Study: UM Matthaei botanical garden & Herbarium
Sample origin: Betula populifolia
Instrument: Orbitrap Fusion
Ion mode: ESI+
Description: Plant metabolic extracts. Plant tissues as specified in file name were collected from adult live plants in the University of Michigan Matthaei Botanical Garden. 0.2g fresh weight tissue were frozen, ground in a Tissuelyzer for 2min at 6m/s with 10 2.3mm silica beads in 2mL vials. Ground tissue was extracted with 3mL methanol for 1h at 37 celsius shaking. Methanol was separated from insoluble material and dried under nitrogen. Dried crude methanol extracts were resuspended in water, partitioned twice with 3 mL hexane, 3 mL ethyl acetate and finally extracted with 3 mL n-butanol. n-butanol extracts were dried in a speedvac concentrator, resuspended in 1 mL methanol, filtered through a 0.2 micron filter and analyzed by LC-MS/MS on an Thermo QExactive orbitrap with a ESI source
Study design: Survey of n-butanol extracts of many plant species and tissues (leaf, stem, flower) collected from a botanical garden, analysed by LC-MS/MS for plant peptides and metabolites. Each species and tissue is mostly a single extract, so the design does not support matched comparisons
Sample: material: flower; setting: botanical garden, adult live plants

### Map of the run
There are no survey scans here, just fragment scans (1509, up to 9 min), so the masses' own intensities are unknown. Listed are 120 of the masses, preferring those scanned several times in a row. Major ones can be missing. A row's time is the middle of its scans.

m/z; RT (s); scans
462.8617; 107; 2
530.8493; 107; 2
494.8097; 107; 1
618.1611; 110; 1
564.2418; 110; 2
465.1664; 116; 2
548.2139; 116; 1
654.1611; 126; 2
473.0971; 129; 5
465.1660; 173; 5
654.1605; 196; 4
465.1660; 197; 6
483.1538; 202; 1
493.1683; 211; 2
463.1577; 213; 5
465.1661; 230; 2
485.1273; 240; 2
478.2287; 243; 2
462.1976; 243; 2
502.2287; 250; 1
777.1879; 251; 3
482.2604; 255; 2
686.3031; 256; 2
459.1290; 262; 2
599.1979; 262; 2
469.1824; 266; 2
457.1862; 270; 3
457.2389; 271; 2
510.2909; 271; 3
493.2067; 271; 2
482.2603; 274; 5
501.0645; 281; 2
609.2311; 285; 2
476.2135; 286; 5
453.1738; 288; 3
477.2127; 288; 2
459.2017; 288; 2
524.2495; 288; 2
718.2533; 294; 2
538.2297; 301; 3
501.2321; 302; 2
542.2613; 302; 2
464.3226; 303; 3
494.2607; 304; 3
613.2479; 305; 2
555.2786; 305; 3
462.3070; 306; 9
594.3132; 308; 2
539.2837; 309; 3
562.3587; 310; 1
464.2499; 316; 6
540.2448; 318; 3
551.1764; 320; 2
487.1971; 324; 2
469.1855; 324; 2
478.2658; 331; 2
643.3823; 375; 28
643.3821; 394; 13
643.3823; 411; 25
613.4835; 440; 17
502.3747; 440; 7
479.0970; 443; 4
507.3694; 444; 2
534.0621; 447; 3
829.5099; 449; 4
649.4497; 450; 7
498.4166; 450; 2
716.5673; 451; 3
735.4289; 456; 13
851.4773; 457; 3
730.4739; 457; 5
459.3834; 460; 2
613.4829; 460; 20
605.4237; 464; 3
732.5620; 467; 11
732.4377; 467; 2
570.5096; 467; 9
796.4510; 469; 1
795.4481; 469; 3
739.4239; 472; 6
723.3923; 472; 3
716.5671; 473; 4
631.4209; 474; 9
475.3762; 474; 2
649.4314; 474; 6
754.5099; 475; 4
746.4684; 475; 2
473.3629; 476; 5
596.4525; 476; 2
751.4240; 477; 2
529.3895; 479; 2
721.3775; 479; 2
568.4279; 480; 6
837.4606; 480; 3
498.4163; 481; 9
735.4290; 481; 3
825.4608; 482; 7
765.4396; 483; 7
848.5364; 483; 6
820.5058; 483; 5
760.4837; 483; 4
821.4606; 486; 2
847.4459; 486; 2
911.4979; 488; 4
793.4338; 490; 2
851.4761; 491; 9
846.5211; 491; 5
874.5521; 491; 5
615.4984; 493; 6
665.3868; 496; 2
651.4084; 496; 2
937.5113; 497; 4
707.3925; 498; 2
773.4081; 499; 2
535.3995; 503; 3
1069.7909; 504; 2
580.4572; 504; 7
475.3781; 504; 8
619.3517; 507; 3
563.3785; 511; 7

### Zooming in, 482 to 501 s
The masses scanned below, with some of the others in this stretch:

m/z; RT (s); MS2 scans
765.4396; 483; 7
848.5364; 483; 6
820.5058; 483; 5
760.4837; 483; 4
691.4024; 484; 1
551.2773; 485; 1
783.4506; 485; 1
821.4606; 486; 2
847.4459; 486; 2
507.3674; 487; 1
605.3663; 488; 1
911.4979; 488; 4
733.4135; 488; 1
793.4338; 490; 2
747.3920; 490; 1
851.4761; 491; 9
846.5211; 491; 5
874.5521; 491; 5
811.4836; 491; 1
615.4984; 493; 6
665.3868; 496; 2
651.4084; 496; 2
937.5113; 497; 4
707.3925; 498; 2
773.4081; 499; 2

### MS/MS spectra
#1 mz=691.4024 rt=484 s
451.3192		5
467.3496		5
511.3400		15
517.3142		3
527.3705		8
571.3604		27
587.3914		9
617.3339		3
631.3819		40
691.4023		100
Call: Ion C36H60NaO11+, likely [M+Na]+ of C36H60O11; structure open. Confidence 0.92.

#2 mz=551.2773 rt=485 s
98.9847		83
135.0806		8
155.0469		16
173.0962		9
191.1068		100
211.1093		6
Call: Ion C29H44O8P+, likely [M+H]+ of C29H43O8P; structure open. Confidence 0.91.
Candidates for C29H43O8P [M+H]+, with the chance of each: 0.20 CCCCOP(=O)(OCCCC)OCC(O)COc1ccc(C(C)(C)c2ccc(OCC3CO3)cc2)cc1 (in silico); 0.80 not listed

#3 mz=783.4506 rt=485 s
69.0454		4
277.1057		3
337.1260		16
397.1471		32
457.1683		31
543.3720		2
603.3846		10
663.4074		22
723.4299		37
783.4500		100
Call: Mass differences fit C2H4O2 to 723.4299. Best ion formula, uncertain: C39H68NaO14+. Another ion of the same compound would help confirm this. Confidence 0.73.

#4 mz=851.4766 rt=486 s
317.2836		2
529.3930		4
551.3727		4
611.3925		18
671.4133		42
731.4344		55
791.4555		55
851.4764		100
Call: Mass differences fit C2H4O2 to 791.4555, C6H12O6 to 671.4133. Assigned ions: 671.4133 C37H60NaO9+, 611.3925 C35H56NaO7+, 551.3727 C33H52NaO5+, 317.2836 C22H37O+. Ion C43H72NaO15+, likely [M+Na]+ of C43H72O15; structure open. Confidence 0.76.

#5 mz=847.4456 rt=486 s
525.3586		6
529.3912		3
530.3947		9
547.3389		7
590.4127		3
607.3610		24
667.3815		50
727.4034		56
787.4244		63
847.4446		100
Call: Mass differences fit C2H4O2 to 787.4244, C6H12O6 to 667.3815.

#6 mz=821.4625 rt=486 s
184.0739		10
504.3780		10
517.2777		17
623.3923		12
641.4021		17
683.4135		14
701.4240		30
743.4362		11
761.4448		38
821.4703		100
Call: Mass differences fit C2H4O2 to 761.4448, C6H12O6 to 641.4021.

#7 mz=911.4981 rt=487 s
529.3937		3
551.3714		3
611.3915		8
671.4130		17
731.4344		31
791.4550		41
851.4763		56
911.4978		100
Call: Mass differences fit C2H4O2 to 851.4763, C6H12O6 to 731.4344. Best ion formula, uncertain: C45H76NaO17+. Confidence 0.58.

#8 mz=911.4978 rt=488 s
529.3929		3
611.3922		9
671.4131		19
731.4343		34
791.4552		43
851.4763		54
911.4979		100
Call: Mass differences fit C2H4O2 to 851.4763, C6H12O6 to 731.4343. Best ion formula, uncertain: C45H76NaO17+. Confidence 0.58.

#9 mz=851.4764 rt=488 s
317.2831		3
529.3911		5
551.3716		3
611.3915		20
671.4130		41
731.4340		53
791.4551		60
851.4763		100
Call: Mass differences fit C2H4O2 to 791.4551, C6H12O6 to 671.4130. Fragment formulas: 671.4130 C37H60NaO9+, 611.3915 C35H56NaO7+, 551.3716 C33H52NaO5+, 529.3911 C33H53O5+. Ion C43H72NaO15+, likely [M+Na]+ of C43H72O15; structure open. Confidence 0.76.

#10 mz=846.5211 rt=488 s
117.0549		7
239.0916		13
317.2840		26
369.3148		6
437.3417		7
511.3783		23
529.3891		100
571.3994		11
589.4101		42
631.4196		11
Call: Appears at about the same time as scan 4, and together they fit one molecule, C43H72O15, as [M+Na]+ there and [M+NH4]+ here. That would make the ion C43H76NO15+.

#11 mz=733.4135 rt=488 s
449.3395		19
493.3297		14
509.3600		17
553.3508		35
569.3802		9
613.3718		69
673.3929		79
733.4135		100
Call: Mass differences fit C2H4O2 to 673.3929, C6H12O6 to 553.3508. Best ion formula, uncertain: C38H62NaO12+. Confidence 0.79.

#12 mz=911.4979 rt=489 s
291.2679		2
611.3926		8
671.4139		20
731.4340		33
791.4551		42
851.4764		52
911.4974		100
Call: Mass differences fit C2H4O2 to 851.4764, C6H12O6 to 731.4340. Best ion formula, uncertain: C45H76NaO17+. Confidence 0.58.

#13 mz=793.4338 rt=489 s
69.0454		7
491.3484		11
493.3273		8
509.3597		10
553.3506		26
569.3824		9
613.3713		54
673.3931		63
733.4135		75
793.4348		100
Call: Mass differences fit C2H4O2 to 733.4135, C6H12O6 to 613.3713. Small ions: 69.0454 C3H5N2+.

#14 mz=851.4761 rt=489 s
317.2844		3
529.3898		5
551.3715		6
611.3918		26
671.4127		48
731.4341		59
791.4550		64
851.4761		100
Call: Mass differences fit C2H4O2 to 791.4550, C6H12O6 to 671.4127. Ion C43H72NaO15+, likely [M+Na]+ of C43H72O15; structure open. Confidence 0.76.

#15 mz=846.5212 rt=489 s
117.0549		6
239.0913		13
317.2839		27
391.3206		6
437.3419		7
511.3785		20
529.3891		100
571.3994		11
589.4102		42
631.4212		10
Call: Appears at about the same time as scan 4, and the two masses fit one molecule, C43H72O15, as [M+Na]+ there and [M+NH4]+ here. The ion is then C43H76NO15+.

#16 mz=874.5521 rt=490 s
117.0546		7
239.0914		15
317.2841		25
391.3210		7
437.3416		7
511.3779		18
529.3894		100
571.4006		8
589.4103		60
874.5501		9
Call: Small ions: 117.0546 C5H9O3+.

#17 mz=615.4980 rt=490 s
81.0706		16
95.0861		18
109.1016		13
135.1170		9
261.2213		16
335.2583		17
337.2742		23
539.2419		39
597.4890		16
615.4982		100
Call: Mass differences fit H2O to 597.4890. The ion is C39H67O5+. Confidence 0.99. Likely class: Glycerolipids.

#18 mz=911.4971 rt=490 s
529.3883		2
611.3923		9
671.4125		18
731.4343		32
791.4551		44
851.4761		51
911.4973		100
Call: Mass differences fit C2H4O2 to 851.4761, C6H12O6 to 731.4343. Assigned ions: 731.4343 C39H64NaO11+, 671.4125 C37H60NaO9+, 611.3923 C35H56NaO7+. Best ion formula, uncertain: C45H76NaO17+. Confidence 0.58.

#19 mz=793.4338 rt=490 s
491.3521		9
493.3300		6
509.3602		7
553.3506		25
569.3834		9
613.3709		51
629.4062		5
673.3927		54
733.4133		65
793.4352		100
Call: Mass differences fit C2H4O2 to 733.4133, C6H12O6 to 613.3709.

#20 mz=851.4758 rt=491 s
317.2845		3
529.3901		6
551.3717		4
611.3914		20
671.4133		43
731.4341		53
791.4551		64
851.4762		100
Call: Mass differences fit C2H4O2 to 791.4551, C6H12O6 to 671.4133. Ion C43H72NaO15+, likely [M+Na]+ of C43H72O15; structure open. Confidence 0.76.

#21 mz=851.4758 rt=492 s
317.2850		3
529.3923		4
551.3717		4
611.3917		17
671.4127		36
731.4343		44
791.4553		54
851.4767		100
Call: Mass differences fit C2H4O2 to 791.4553, C6H12O6 to 671.4127. Fragments: 671.4127 C37H60NaO9+, 611.3917 C35H56NaO7+. Ion C43H72NaO15+, likely [M+Na]+ of C43H72O15; structure open. Confidence 0.76.

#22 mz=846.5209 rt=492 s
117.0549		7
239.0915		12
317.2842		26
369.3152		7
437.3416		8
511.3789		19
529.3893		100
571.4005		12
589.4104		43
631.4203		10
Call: Comes out with scan 4, and together they fit one molecule, C43H72O15, as [M+Na]+ there and [M+NH4]+ here. So this ion is probably C43H76NO15+.

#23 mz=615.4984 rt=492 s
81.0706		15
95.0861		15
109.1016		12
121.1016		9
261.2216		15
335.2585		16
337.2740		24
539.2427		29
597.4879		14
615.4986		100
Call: Mass differences fit H2O to 597.4879. Assigned ions: 597.4879 C39H65O4+, 337.2740 C21H37O3+, 335.2585 C21H35O3+, 261.2216 C18H29O+, 95.0861 C7H11+, 81.0706 C6H9+. The ion is C39H67O5+. Confidence 0.99. Likely class: Glycerolipids.

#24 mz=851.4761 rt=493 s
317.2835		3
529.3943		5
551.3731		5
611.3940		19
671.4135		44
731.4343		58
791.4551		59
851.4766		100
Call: Mass differences fit C2H4O2 to 791.4551, C6H12O6 to 671.4135. Ion C43H72NaO15+, likely [M+Na]+ of C43H72O15; structure open. Confidence 0.76.

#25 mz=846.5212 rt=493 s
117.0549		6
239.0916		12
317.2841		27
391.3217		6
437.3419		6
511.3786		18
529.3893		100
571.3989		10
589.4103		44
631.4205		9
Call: Elutes with scan 4, and together they fit one molecule, C43H72O15, as [M+Na]+ there and [M+NH4]+ here. So this ion is probably C43H76NO15+.

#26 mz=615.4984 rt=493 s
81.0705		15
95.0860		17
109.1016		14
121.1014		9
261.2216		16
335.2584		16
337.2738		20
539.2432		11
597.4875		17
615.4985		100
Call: The ion is C39H67O5+. Confidence 0.99. Likely class: Glycerolipids.

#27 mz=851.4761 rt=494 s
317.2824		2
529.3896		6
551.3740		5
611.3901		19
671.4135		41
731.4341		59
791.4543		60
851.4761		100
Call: Mass differences fit C2H4O2 to 791.4543, C6H12O6 to 671.4135. Ion C43H72NaO15+, likely [M+Na]+ of C43H72O15; structure open. Confidence 0.76.

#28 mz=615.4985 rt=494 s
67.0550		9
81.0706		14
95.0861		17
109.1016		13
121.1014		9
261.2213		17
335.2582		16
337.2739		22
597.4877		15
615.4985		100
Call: The ion is C39H67O5+. Confidence 0.99. Likely class: Glycerolipids.

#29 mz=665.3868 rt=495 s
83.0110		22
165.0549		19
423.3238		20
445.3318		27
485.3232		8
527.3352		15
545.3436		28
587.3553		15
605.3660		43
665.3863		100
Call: Ion C34H58NaO11+, likely [M+Na]+ of C34H58O11; structure open. Confidence 0.95.

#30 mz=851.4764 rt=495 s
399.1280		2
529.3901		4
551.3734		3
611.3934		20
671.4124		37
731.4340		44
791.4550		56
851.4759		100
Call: Mass differences fit C2H4O2 to 791.4550, C6H12O6 to 671.4124. Assigned product ions: 671.4124 C37H60NaO9+, 611.3934 C35H56NaO7+, 551.3734 C33H52NaO5+, 529.3901 C33H53O5+. Ion C43H72NaO15+, likely [M+Na]+ of C43H72O15; structure open. Confidence 0.76.

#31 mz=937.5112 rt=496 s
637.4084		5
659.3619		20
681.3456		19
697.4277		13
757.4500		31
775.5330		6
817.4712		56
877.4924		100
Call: Mass differences fit C2H4O2 to 877.4924, C6H12O6 to 757.4500.

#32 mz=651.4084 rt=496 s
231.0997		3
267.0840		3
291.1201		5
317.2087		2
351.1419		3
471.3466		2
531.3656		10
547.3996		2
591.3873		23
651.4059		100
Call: Mass differences fit C2H4O2 to 591.3873. Assigned product ions: 531.3656 C30H52NaO6+, 351.1419 C16H24NaO7+, 291.1201 C14H20NaO5+, 231.0997 C12H16NaO3+. Best ion formula, uncertain: C34H60NaO10+. Confidence 0.51.

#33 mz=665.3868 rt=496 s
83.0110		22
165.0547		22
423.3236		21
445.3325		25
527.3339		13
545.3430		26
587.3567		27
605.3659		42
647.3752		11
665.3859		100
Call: Ion C34H58NaO11+, likely [M+Na]+ of C34H58O11; structure open. Confidence 0.95.

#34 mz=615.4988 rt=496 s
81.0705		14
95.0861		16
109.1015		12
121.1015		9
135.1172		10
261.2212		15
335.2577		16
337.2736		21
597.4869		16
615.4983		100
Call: The ion is C39H67O5+. Confidence 0.99. Likely class: Glycerolipids.

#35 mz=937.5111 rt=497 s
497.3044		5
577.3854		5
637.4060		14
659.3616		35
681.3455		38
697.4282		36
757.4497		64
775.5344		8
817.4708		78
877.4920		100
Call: Mass differences fit C2H4O2 to 877.4920, C6H12O6 to 757.4497.

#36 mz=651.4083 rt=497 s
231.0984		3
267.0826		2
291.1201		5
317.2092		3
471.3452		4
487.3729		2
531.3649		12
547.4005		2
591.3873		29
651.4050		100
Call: Mass differences fit C2H4O2 to 591.3873, C6H12O6 to 471.3452. Assigned product ions: 531.3649 C30H52NaO6+, 471.3452 C28H48NaO4+, 317.2092 C18H30NaO3+, 291.1201 C14H20NaO5+. Best ion formula, uncertain: C34H60NaO10+. Confidence 0.51.

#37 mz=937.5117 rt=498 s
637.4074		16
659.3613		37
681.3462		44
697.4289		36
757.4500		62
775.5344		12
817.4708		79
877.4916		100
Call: Mass differences fit C2H4O2 to 877.4916, C6H12O6 to 757.4500.

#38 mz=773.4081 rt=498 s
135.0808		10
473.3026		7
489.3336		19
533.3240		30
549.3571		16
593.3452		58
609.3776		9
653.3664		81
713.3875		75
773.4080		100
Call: Ion C40H62NaO13+, likely [M+Na]+ of C40H62O13; structure open. Confidence 0.97. Likely class: Prenol lipids.

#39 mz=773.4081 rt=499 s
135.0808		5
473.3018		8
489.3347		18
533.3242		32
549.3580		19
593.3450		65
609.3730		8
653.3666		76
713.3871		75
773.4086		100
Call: Assigned product ions: 593.3450 C34H50NaO7+, 533.3242 C32H46NaO5+. Ion C40H62NaO13+, likely [M+Na]+ of C40H62O13; structure open. Confidence 0.97. Likely class: Prenol lipids.

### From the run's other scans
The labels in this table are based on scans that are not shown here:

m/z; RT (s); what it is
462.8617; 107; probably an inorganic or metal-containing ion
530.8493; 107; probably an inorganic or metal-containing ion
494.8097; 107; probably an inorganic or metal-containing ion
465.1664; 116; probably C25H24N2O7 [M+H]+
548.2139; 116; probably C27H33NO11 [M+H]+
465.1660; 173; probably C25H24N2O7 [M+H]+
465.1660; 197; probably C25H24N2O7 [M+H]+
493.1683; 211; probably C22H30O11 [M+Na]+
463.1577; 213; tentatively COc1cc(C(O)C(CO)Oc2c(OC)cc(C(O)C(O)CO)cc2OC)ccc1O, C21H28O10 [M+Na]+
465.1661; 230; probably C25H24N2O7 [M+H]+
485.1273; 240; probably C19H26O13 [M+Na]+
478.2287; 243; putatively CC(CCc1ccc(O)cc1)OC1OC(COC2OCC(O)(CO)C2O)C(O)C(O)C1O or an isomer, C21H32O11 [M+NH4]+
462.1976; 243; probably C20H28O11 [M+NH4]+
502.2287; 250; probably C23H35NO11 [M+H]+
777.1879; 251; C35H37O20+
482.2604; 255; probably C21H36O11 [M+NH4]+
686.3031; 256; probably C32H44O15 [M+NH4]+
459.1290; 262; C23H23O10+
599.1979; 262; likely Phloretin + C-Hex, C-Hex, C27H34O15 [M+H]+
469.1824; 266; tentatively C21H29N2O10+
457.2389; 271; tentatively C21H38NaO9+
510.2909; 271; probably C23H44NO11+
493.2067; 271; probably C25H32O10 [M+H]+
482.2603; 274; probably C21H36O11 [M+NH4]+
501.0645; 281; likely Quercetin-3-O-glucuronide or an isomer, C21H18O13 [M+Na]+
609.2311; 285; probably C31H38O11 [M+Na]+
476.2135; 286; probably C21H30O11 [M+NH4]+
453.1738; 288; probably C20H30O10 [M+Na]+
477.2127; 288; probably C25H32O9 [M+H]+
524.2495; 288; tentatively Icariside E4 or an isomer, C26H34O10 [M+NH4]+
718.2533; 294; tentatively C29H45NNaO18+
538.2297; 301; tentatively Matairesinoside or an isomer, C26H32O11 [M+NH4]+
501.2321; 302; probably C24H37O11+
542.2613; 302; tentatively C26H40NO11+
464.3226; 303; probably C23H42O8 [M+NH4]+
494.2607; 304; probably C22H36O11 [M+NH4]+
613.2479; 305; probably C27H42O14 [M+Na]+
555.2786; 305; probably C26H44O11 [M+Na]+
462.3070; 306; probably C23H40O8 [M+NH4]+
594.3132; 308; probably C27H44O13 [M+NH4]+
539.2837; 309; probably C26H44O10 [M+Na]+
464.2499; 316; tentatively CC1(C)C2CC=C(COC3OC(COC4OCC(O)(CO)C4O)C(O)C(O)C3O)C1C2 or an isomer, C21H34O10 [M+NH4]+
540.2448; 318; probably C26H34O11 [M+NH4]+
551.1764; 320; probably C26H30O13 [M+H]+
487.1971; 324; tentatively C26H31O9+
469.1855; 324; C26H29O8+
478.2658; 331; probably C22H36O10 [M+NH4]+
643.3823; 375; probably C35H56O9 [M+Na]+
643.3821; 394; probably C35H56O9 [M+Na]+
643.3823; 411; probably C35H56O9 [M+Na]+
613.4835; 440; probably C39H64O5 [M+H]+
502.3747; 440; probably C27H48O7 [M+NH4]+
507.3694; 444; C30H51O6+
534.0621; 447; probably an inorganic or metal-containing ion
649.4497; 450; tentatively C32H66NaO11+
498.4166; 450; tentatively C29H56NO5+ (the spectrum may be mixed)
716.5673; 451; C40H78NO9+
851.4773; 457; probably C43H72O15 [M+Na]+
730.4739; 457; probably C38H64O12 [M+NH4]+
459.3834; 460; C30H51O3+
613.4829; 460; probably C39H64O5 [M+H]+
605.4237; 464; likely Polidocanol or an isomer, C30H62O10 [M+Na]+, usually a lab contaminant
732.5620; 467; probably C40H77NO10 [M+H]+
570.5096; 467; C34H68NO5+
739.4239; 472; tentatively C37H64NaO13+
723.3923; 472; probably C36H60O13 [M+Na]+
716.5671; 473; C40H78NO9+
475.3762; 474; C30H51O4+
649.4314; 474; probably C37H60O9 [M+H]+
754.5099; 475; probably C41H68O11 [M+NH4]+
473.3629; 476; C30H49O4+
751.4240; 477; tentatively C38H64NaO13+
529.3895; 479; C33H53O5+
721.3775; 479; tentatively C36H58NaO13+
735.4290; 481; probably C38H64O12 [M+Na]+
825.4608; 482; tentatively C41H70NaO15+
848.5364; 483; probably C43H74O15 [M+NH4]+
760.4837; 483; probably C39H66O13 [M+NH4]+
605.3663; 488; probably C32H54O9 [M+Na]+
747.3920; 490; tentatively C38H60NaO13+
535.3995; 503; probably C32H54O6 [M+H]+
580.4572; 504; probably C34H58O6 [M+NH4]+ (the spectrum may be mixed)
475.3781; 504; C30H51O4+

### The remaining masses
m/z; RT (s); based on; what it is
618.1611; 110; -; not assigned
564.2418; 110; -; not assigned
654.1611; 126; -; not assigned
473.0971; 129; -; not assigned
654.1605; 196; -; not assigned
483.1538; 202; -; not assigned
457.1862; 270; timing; probably [M+H-2H2O]+ of the molecule that gives 493.2067 (C25H32O10)
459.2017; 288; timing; probably [M+H-H2O]+ of the molecule that gives 477.2127 (C25H32O9)
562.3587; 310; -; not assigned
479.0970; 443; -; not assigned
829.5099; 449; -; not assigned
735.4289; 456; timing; probably [M+Na]+ of the molecule that gives 730.4739 (C38H64O12)
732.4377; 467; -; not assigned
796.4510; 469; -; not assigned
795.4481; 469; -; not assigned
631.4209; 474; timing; probably [M+H-H2O]+ of the molecule that gives 649.4314 (C37H60O9)
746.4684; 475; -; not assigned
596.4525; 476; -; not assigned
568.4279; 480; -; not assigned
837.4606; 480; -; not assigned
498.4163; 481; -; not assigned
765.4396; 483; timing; probably [M+Na]+ of the molecule that gives 760.4837 (C39H66O13)
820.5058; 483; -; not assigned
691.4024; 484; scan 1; probably C36H60O11 [M+Na]+
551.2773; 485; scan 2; probably C29H43O8P [M+H]+
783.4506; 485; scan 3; tentatively C39H68NaO14+
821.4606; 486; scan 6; not assigned
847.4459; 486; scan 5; not assigned
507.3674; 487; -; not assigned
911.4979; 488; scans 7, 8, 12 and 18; tentatively C45H76NaO17+
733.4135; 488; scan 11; tentatively C38H62NaO12+
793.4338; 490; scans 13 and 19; not assigned
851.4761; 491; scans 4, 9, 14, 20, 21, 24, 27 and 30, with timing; probably [M+Na]+ of the molecule that gives 846.5211 (C43H72O15)
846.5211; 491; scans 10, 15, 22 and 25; probably C43H72O15 [M+NH4]+
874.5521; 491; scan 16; not assigned
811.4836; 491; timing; probably [M+H-H2O]+ of the molecule that gives 846.5211 (C43H72O15)
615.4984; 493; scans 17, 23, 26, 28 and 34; C39H67O5+
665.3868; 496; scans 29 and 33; probably C34H58O11 [M+Na]+
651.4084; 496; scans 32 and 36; tentatively C34H60NaO10+
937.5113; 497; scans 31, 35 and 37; not assigned
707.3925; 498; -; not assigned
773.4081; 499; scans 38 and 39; probably C40H62O13 [M+Na]+
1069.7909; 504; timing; probably [2M+H]+ of the molecule that gives 535.3995 (C32H54O6)
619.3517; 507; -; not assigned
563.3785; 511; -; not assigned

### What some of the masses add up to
- At 271 s, 2 masses probably come from one molecule, C25H32O10: 493.2067 [M+H]+ and 457.1862 [M+H-2H2O]+.
- At 288 s, 2 masses probably come from one molecule, C25H32O9: 477.2127 [M+H]+ and 459.2017 [M+H-H2O]+.
- At 457 s, 2 masses probably come from one molecule, C38H64O12: 730.4739 [M+NH4]+ and 735.4289 [M+Na]+.
- At 474 s, 2 masses probably come from one molecule, C37H60O9: 649.4314 [M+H]+ and 631.4209 [M+H-H2O]+.
- At 483 s, 2 masses probably come from one molecule, C39H66O13: 760.4837 [M+NH4]+ and 765.4396 [M+Na]+.
- At 491 s, 3 masses probably come from one molecule, C43H72O15: 846.5211 [M+NH4]+, 851.4761 [M+Na]+ and 811.4836 [M+H-H2O]+.
- At 503 s, 2 masses probably come from one molecule, C32H54O6: 535.3995 [M+H]+ and 1069.7909 [2M+H]+.